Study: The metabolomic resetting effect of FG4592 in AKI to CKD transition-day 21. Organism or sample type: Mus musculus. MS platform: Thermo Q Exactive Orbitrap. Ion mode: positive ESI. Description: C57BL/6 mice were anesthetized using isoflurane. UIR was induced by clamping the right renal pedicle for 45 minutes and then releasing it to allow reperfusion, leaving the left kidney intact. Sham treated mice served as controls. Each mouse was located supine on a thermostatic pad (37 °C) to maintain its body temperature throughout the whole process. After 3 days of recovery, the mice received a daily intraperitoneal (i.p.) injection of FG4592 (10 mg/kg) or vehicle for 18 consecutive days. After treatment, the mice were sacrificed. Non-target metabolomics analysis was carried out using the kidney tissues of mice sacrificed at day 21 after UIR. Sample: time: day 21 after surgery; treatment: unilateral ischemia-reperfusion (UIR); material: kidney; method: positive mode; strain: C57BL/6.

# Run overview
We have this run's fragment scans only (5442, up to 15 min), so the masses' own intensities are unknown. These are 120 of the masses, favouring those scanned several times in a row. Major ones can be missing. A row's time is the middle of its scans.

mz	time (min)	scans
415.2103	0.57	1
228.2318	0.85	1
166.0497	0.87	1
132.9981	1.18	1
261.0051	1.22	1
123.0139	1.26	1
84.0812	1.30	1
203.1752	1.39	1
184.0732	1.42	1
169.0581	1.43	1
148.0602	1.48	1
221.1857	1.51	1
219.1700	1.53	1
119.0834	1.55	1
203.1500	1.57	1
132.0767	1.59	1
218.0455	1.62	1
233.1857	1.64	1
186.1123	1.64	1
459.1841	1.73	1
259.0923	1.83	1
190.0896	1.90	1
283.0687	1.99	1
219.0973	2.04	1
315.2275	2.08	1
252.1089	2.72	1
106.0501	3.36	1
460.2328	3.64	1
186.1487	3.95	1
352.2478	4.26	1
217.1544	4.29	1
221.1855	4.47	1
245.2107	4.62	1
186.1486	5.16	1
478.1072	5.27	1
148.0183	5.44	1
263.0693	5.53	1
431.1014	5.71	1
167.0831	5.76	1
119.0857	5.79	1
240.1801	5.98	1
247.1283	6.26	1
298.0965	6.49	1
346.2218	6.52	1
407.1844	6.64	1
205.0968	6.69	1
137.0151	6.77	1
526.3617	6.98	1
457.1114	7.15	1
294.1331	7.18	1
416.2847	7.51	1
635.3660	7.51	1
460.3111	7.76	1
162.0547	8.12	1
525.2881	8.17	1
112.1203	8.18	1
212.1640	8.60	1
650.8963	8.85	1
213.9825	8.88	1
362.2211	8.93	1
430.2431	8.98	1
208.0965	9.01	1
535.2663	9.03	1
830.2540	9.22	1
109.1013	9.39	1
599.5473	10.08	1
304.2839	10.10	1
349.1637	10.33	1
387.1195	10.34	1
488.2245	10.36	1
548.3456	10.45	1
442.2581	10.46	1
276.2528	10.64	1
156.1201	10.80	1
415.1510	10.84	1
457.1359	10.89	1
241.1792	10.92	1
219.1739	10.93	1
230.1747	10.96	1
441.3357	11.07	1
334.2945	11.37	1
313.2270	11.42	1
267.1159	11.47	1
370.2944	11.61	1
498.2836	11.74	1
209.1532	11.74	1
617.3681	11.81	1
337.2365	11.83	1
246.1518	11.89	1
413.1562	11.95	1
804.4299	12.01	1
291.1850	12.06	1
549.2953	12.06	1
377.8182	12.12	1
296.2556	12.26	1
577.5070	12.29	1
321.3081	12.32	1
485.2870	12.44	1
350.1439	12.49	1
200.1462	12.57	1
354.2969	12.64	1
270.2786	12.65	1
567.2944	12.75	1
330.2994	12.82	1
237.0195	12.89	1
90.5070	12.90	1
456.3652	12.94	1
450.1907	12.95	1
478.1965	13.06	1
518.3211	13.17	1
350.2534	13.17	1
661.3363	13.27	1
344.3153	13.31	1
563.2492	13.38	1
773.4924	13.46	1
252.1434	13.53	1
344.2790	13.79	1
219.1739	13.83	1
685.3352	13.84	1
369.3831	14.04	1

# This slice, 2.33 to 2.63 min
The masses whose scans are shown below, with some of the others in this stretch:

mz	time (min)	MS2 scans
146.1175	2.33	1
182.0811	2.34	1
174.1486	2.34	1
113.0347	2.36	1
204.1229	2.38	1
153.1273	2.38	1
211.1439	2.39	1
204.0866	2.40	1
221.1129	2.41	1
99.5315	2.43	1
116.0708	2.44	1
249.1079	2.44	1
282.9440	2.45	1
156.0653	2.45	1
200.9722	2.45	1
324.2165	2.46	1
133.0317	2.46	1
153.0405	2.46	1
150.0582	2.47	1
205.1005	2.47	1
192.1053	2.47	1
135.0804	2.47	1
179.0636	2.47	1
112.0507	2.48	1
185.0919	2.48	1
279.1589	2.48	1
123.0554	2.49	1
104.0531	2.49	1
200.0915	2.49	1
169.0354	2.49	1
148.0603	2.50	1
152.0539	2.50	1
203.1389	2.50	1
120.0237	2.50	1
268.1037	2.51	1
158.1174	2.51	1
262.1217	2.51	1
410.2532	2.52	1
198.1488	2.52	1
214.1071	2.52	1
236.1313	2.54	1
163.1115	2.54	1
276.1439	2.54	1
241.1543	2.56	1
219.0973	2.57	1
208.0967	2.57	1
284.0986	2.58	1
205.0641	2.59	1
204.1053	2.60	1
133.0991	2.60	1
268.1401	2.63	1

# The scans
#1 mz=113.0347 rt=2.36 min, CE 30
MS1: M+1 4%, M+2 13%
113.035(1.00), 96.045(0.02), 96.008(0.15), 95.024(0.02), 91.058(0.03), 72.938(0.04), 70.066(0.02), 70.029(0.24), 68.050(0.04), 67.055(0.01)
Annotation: C4H5N2O2+; most likely C4H4N2O2 as [M+H]+. No structure assigned.
Chance of each structure for C4H4N2O2 [M+H]+: 34% Uracil, O=c1cc[nH]c(=O)[nH]1; 66% none of these
Peak assignments: 70.029 C3H4NO+ (HNCO lost); 95.024 C4H3N2O+ (H2O lost); 96.008 C4H2NO2+ (NH3 lost); 113.035 C4H5N2O2+ (precursor)

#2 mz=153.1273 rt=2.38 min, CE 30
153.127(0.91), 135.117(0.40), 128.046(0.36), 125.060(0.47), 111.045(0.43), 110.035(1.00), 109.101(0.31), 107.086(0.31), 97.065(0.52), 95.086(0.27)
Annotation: Ion formula C10H17O+; adduct and structure open. The spectrum may be mixed.

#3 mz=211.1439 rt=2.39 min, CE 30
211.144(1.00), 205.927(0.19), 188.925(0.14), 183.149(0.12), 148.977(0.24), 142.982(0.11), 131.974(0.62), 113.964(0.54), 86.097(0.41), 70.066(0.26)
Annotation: Tentative composition C11H19N2O2+. The spectrum may be mixed.

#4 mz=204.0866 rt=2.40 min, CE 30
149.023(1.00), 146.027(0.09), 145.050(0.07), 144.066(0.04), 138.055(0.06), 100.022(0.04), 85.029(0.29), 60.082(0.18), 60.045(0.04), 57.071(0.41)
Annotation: Tentative composition C8H14NO5+. This ion alone may not settle the call. The spectrum may be mixed.

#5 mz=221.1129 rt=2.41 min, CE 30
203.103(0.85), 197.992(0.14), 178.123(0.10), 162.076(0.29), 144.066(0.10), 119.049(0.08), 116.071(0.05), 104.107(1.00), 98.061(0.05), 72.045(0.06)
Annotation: C8H17N2O5+; most likely C8H16N2O5 as [M+H]+. No structure assigned. The spectrum may be mixed.
Chance of each structure for C8H16N2O5 [M+H]+: 8% 5-amino-2-(2,3-dihydroxypropylamino)-5-oxopentanoic acid, NC(=O)CCC(NCC(O)CO)C(=O)O; 6% CC(NC(CCC(N)=O)C(=O)O)C(O)O; 86% none of these
Peak assignments: 72.045 C3H6NO+; 98.061 C5H8NO+; 104.107 C5H14NO+; 116.071 C5H10NO2+; 144.066 C6H10NO3+ (C2H7NO2 lost); 162.076 C6H12NO4+ (C2H5NO lost); 203.103 C8H15N2O4+ (H2O lost)

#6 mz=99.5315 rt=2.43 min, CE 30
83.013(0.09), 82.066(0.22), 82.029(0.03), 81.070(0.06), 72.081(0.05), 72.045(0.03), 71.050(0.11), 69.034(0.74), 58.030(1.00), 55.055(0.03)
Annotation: Formula: undetermined. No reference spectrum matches. The spectrum may be mixed.

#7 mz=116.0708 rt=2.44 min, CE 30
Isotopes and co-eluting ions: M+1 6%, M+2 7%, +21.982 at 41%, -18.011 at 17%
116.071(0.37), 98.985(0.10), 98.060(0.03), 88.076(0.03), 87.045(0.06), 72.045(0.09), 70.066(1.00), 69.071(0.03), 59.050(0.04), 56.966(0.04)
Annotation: [M+H]+ of C5H9NO2, probably Proline, O=C(O)C1CCCN1.
Chance of each structure for C5H9NO2 [M+H]+: 81% Proline, O=C(O)C1CCCN1; 19% none of these
Peak assignments: 70.066 C4H8N+ pyrrolinium (proline/pyrrolidine immonium); 72.045 C3H6NO+ (C2H4O lost); 87.045 C4H7O2+ (CH3N lost); 116.071 C5H10NO2+ (precursor)

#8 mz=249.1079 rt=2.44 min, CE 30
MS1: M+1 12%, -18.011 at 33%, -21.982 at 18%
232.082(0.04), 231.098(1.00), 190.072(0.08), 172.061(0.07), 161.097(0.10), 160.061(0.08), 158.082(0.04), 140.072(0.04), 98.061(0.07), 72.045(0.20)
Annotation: C9H17N2O6+; most likely C9H16N2O6 as [M+H]+. No structure assigned.
Peak assignments: 72.045 C3H6NO+; 98.061 C5H8NO+; 140.072 C7H10NO2+; 160.061 C6H10NO4+ (C3H7NO2 lost); 172.061 C7H10NO4+ (C2H7NO2 lost); 190.072 C7H12NO5+ (C2H5NO lost); 231.098 C9H15N2O5+ (H2O lost); 232.082 C9H14NO6+ (NH3 lost)

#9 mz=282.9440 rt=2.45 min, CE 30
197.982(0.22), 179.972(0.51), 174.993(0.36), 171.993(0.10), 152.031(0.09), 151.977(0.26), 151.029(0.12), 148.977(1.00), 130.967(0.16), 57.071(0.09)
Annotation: Likely iron adduct ion: FeC5H9NO7S+.

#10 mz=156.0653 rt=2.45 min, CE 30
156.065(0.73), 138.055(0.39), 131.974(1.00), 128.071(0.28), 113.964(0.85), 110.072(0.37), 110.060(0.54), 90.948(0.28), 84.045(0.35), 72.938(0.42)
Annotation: Ion formula C7H10NO3+; adduct and structure open. This ion alone may not settle the call. The spectrum may be mixed.

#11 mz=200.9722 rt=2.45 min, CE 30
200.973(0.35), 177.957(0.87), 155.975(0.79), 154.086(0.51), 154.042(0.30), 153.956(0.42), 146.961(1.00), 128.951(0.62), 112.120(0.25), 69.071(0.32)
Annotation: Likely inorganic or metal-containing ion.

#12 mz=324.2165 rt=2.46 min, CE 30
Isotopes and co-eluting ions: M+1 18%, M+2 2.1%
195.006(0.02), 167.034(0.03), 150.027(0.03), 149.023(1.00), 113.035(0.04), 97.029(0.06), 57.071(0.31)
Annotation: C18H30NO4+; most likely C18H26O4 as [M+NH4]+. No structure assigned. Class: Benzene and substituted derivatives.
Peak assignments: 57.071 C4H9+; 97.029 C5H5O2+; 149.023 C8H5O3+

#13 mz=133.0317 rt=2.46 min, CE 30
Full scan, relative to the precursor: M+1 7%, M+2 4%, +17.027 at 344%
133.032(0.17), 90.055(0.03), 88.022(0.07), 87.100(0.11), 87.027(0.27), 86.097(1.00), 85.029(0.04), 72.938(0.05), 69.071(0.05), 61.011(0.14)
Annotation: Losses from the precursor: CH2O2 to 87.027. Low-mass fragments fit 69.071 C5H9+. Formula: undetermined. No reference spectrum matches.

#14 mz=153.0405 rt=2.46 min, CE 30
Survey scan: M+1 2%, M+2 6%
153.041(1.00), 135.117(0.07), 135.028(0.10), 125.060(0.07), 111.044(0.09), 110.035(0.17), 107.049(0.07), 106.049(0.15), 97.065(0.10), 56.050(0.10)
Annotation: Tentative composition C5H5N4O2+. A better scan would help confirm this.

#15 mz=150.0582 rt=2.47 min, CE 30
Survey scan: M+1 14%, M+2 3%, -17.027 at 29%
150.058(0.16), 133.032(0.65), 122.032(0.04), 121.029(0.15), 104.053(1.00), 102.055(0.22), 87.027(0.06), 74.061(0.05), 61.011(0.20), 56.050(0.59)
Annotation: Level 2: Methionine | C5H11NO2S | [M+H]+ | CSCCC(N)C(=O)O.
Peak assignments: 56.050 C3H6N+ (C2H6O2S lost); 61.011 C2H5S+ (C3H7NO2 lost); 74.061 C3H8NO+ (C2H4OS lost); 87.027 C4H7S+ (CH5NO2 lost); 102.055 C4H8NO2+ (CH4S lost); 104.053 C4H10NS+ (CH2O2 lost); 133.032 C5H9O2S+ (NH3 lost); 150.058 C5H12NO2S+ (precursor)

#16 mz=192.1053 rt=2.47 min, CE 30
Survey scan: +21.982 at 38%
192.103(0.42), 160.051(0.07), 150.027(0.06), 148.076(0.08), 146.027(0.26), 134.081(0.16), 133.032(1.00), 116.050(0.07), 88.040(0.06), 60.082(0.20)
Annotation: Tentative composition C8H18NO2S+.
Peak assignments: 60.082 C3H10N+; 88.040 C3H6NO2+; 133.032 C5H9O2S+ (C3H9N lost)

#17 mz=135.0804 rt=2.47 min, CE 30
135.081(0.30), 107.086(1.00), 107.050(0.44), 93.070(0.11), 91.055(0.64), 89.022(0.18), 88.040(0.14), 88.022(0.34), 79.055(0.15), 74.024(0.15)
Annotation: C9H11O+; most likely C9H10O as [M+H]+. No structure assigned. The spectrum may be mixed.
Peak assignments: 79.055 C6H7+ (C3H4O lost); 91.055 C7H7+ (C2H4O lost); 93.070 C7H9+ (C2H2O lost); 107.050 C7H7O+ (C2H4 lost); 107.086 C8H11+ (CO lost); 135.081 C9H11O+ (precursor)

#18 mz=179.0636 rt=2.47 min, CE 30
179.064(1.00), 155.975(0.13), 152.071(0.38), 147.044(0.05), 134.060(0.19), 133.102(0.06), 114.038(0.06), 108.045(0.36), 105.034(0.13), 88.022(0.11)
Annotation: Formula: undetermined. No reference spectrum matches. The spectrum may be mixed.

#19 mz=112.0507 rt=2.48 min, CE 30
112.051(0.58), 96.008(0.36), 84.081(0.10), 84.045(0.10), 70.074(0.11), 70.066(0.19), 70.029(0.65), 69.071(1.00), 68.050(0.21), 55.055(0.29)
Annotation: Ion formula C4H6N3O+; adduct and structure open. A better scan would help confirm this. The spectrum may be mixed.

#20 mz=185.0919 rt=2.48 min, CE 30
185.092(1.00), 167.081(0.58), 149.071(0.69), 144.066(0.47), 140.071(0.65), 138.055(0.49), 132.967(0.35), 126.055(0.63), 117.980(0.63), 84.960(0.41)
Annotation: Tentative composition C8H13N2O3+. The spectrum may be mixed.
Peak assignments: 126.055 C6H8NO2+ (C2H5NO lost); 138.055 C7H8NO2+ (CH5NO lost); 140.071 C7H10NO2+ (CH3NO lost); 144.066 C6H10NO3+ (C2H3N lost); 149.071 C8H9N2O+ (2 H2O lost); 167.081 C8H11N2O2+ (H2O lost); 185.092 C8H13N2O3+ (precursor)

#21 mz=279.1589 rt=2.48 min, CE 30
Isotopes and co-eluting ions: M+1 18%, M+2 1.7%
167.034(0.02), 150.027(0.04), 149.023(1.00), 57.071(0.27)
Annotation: [M+H]+ of C16H22O4; a weak lead is Dibutyl phthalate, CCCCOC(=O)c1ccccc1C(=O)OCCCC or something close to it. Class: Benzene and substituted derivatives.
Peak assignments: 57.071 C4H9+; 149.023 C8H5O3+

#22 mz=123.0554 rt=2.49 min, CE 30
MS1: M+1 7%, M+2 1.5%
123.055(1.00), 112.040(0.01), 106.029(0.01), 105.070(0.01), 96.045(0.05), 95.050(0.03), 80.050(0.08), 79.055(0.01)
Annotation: Ion formula C6H7N2O+; adduct and structure open. Class: Pyridines and derivatives.
Peak assignments: 80.050 C5H6N+ (HNCO lost); 96.045 C5H6NO+ (HCN lost); 106.029 C6H4NO+ (NH3 lost); 123.055 C6H7N2O+ (precursor)

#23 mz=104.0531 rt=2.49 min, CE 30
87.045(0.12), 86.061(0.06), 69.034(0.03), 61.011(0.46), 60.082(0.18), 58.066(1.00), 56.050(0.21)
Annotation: Ion formula C4H10NS+; adduct and structure open. May be an in-source fragment.
Peak assignments: 56.050 C3H6N+ (CH4S lost); 58.066 C3H8N+ (CH2S lost); 60.082 C3H10N+ (CS lost); 61.011 C2H5S+ (C2H5N lost)

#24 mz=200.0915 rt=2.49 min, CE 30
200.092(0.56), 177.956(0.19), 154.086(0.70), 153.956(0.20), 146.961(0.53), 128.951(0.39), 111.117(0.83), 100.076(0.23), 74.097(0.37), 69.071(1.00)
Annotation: Tentative composition C9H14NO4+. The spectrum may be mixed.

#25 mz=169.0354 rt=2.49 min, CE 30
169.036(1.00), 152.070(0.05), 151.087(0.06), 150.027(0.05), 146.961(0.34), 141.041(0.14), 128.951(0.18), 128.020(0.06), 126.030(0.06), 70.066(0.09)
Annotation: C5H5N4O3+; most likely C5H4N4O3 as [M+H]+. No structure assigned. The spectrum may be mixed.

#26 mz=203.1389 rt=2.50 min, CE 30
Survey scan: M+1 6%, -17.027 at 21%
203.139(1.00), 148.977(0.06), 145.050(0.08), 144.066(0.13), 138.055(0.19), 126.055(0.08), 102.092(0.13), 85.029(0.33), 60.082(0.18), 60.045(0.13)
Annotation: Ion formula C9H19N2O3+; adduct and structure open.
Peak assignments: 60.045 C2H6NO+; 60.082 C3H10N+; 85.029 C4H5O2+; 102.092 C5H12NO+; 126.055 C6H8NO2+; 144.066 C6H10NO3+ (C3H9N lost); 203.139 C9H19N2O3+ (precursor)

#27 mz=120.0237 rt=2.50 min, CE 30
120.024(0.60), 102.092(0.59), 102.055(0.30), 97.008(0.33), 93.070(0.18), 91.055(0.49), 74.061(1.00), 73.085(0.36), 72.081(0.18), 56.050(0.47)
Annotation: Formula: undetermined. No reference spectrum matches. The spectrum may be mixed.

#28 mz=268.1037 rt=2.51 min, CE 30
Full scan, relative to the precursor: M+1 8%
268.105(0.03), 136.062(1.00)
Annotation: [M+H]+ of C10H13N5O4; probably Adenosine, Nc1ncnc2c1ncn2C1OC(CO)C(O)C1O or a near isomer.
Chance of each structure for C10H13N5O4 [M+H]+: 26% Adenosine, Nc1ncnc2c1ncn2C1OC(CO)C(O)C1O; 4% 5-[(6-aminopurin-9-yl)methyl]oxolane-2,3,4-triol, Nc1ncnc2c1ncn2CC1OC(O)C(O)C1O; 70% none of these
Peak assignments: 136.062 C5H6N5+; 268.105 C10H14N5O4+ (precursor)

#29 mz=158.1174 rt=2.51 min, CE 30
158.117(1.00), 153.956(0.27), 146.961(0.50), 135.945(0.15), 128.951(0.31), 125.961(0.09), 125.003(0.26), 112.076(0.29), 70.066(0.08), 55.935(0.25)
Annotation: C8H16NO2+; most likely C8H15NO2 as [M+H]+. No structure assigned. The spectrum may be mixed.

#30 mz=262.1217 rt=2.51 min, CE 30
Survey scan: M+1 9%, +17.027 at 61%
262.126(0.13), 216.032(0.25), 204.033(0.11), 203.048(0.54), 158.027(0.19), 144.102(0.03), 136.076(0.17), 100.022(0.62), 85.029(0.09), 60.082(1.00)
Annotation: Losses from the precursor: C3H9N to 203.048. Low-mass fragments fit 136.076 C8H10NO+. Often a marker: 136.076 (tyrosine immonium); isomers are possible. Formula: undetermined. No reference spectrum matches.

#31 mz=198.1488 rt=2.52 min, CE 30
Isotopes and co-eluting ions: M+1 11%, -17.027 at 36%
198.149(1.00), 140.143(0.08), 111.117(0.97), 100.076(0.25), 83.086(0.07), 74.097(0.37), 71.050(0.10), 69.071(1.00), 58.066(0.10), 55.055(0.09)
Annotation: Tentative composition C11H20NO2+.
Peak assignments: 55.055 C4H7+; 58.066 C3H8N+; 69.071 C5H9+; 71.050 C4H7O+; 74.097 C4H12N+; 83.086 C6H11+; 100.076 C5H10NO+ (C6H10O lost); 111.117 C8H15+ (C3H5NO2 lost); 140.143 C9H18N+ (C2H2O2 lost); 198.149 C11H20NO2+ (precursor)

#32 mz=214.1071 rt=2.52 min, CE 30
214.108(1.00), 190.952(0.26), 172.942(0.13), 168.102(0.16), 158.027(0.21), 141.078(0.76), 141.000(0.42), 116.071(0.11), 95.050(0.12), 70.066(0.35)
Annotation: C10H16NO4+; most likely C10H15NO4 as [M+H]+. No structure assigned. Class: Carboxylic acids and derivatives.
Peak assignments: 70.066 C4H8N+; 95.050 C6H7O+; 116.071 C5H10NO2+ (C5H6O2 lost); 168.102 C9H14NO2+ (CH2O2 lost); 214.108 C10H16NO4+ (precursor)

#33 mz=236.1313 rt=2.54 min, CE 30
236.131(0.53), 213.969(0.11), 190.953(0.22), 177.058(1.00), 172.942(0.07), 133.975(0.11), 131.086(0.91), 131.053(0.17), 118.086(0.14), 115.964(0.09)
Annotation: Losses from the precursor: C3H9N to 177.058. Candidate ion formulas, none certain: C10H22NO3S+, score 0.71. Top candidate: [M+H]+ of C10H21NO3S. Under C10H22NO3S+: fragment formulas: 177.058 C7H13O3S+, 131.086 C10H11+, 131.053 C6H11OS+, 118.086 C5H12NO2+. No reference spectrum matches.

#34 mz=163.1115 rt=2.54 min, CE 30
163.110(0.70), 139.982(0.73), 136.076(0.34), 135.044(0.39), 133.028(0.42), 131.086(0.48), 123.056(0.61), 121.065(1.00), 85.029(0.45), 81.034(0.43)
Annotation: C11H15O+; most likely C11H14O as [M+H]+. No structure assigned. The spectrum may be mixed.

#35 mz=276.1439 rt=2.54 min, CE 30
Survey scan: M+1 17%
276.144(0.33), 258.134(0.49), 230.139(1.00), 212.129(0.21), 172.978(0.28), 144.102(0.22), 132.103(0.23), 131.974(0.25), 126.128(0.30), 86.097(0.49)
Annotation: Ion formula C12H22NO6+; adduct and structure open.
Peak assignments: 86.097 C5H12N+; 126.128 C8H16N+; 132.103 C6H14NO2+; 144.102 C7H14NO2+; 212.129 C11H18NO3+ (CH2O2 + H2O lost); 230.139 C11H20NO4+ (CH2O2 lost); 258.134 C12H20NO5+ (H2O lost); 276.144 C12H22NO6+ (precursor)

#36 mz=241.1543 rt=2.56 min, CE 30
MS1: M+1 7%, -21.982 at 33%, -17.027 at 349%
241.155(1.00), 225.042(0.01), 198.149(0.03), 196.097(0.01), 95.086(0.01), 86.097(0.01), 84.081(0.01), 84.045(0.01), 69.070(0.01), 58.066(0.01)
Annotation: Tentative composition C12H21N2O3+.
Peak assignments: 58.066 C3H8N+; 69.070 C5H9+; 84.045 C4H6NO+; 84.081 C5H10N+; 86.097 C5H12N+; 95.086 C7H11+; 196.097 C10H14NO3+ (C2H7N lost); 198.149 C11H20NO2+ (HNCO lost); 241.155 C12H21N2O3+ (precursor)

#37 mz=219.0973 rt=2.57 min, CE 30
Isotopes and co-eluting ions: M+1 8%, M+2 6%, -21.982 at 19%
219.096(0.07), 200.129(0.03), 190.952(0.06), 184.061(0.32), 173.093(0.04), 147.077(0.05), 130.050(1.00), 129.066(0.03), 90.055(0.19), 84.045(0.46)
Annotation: C8H15N2O5+; most likely C8H14N2O5 as [M+H]+. No structure assigned. Class: Carboxylic acids and derivatives.
Chance of each structure for C8H14N2O5 [M+H]+: 49% N-lactoylglutamine, CC(O)C(=O)NC(CCC(N)=O)C(=O)O; 51% none of these
Peak assignments: 84.045 C4H6NO+; 90.055 C3H8NO2+; 130.050 C5H8NO3+ (C3H7NO2 lost); 147.077 C5H11N2O3+ (C3H4O2 lost); 173.093 C7H13N2O3+ (CH2O2 lost); 184.061 C8H10NO4+ (H2O + NH3 lost); 219.096 C8H15N2O5+ (precursor)

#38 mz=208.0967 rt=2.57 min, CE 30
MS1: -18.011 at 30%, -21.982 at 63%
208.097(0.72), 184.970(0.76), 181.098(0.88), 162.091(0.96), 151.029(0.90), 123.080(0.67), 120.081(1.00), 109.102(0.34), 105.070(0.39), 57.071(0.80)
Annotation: [M+H]+ of C11H13NO3; probably N-acetylphenylalanine, CC(=O)NC(Cc1ccccc1)C(=O)O or a near isomer.
Chance of each structure for C11H13NO3 [M+H]+: 46% N-acetylphenylalanine, CC(=O)NC(Cc1ccccc1)C(=O)O; 54% none of these
Peak assignments: 57.071 C4H9+; 105.070 C8H9+; 109.102 C8H13+ (C3HNO3 lost); 120.081 C8H10N+ (C3H4O3 lost); 123.080 C8H11O+ (C3H3NO2 lost); 162.091 C10H12NO+ (CH2O2 lost); 208.097 C11H14NO3+ (precursor)

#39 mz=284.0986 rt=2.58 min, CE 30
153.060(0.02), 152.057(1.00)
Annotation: C10H14N5O5+; most likely C10H13N5O5 as [M+H]+. No structure assigned.
Chance of each structure for C10H13N5O5 [M+H]+: 13% Guanosine, Nc1nc2c(ncn2C2OC(CO)C(O)C2O)c(=O)[nH]1; 5% Nc1c2ncn(C3OC(CO)C(O)C3O)c2nc[n+]1[O-]; 82% none of these
Peak assignments: 152.057 C5H6N5O+

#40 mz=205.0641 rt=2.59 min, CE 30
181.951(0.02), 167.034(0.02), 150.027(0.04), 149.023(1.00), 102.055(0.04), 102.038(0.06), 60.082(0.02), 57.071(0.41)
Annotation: Tentative composition C7H13N2O3S+. This spectrum alone may not be enough to confirm it. Some main peaks are unassigned, so the spectrum may be mixed. The spectrum may be mixed.

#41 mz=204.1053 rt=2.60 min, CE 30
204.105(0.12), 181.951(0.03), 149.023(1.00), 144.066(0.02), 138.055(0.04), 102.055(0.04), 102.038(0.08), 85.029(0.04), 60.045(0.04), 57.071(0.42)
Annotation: Tentative composition C9H18NO2S+. This spectrum alone may not be enough to confirm it. Some main peaks are unassigned, so the spectrum may be mixed. The spectrum may be mixed.

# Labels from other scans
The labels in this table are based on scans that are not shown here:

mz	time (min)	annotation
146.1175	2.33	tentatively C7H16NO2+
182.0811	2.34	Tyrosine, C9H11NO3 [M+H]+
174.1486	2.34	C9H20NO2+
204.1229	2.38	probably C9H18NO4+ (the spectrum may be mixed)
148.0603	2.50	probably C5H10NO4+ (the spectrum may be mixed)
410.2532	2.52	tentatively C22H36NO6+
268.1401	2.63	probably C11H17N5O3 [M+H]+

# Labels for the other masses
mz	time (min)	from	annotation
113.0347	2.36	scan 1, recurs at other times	probably C4H4N2O2 [M+H]+ (perhaps background, or a peak's tail)
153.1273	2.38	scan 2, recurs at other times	probably C10H17O+ (the spectrum may be mixed) (perhaps background, or a peak's tail)
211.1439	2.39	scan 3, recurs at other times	tentatively C11H19N2O2+ (the spectrum may be mixed) (perhaps background, or a peak's tail)
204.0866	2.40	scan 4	tentatively C8H14NO5+ (the spectrum may be mixed)
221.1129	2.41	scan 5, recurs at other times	probably C8H16N2O5 [M+H]+ (the spectrum may be mixed) (perhaps background, or a peak's tail)
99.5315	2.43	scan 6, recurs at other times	unknown (perhaps background, or a peak's tail)
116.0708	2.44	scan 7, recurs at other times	likely Proline, C5H9NO2 [M+H]+ (perhaps background, or a peak's tail)
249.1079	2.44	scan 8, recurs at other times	probably C9H16N2O6 [M+H]+ (perhaps background, or a peak's tail)
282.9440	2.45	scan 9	probably an iron adduct ion
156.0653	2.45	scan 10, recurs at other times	probably C7H10NO3+ (the spectrum may be mixed) (perhaps background, or a peak's tail)
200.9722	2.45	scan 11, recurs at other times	probably an inorganic or metal-containing ion (perhaps background, or a peak's tail)
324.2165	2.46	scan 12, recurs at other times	probably C18H26O4 [M+NH4]+ (perhaps background, or a peak's tail)
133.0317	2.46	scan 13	unknown
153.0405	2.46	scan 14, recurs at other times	tentatively C5H5N4O2+ (perhaps background, or a peak's tail)
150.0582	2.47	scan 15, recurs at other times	putatively Methionine, C5H11NO2S [M+H]+ (perhaps background, or a peak's tail)
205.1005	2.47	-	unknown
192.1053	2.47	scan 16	tentatively C8H18NO2S+
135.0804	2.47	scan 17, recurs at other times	probably C9H10O [M+H]+ (the spectrum may be mixed) (perhaps background, or a peak's tail)
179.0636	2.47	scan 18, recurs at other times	unknown (perhaps background, or a peak's tail)
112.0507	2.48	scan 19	probably C4H6N3O+ (the spectrum may be mixed)
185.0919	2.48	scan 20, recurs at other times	tentatively C8H13N2O3+ (the spectrum may be mixed) (perhaps background, or a peak's tail)
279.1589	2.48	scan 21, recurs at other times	tentatively Dibutyl phthalate or an isomer, C16H22O4 [M+H]+, usually a lab contaminant (perhaps background, or a peak's tail)
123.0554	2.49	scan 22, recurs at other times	C6H7N2O+ (perhaps background, or a peak's tail)
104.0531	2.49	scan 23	C4H10NS+
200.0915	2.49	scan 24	tentatively C9H14NO4+ (the spectrum may be mixed)
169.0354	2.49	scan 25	probably C5H4N4O3 [M+H]+ (the spectrum may be mixed)
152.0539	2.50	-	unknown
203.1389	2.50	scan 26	C9H19N2O3+
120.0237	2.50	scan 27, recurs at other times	unknown (perhaps background, or a peak's tail)
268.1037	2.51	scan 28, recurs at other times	likely Adenosine or an isomer, C10H13N5O4 [M+H]+ (perhaps background, or a peak's tail)
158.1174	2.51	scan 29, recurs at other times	probably C8H15NO2 [M+H]+ (the spectrum may be mixed) (perhaps background, or a peak's tail)
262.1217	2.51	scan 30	unknown
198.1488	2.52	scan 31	tentatively C11H20NO2+
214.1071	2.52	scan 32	probably C10H15NO4 [M+H]+
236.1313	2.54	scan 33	unknown
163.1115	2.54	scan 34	probably C11H14O [M+H]+ (the spectrum may be mixed)
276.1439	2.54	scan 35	C12H22NO6+
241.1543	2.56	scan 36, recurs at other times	tentatively C12H21N2O3+ (perhaps background, or a peak's tail)
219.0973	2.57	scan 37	probably C8H14N2O5 [M+H]+
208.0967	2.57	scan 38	likely N-acetylphenylalanine or an isomer, C11H13NO3 [M+H]+
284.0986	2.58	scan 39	probably C10H13N5O5 [M+H]+
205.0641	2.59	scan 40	tentatively C7H13N2O3S+ (the spectrum may be mixed)
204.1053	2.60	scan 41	tentatively C9H18NO2S+ (the spectrum may be mixed)
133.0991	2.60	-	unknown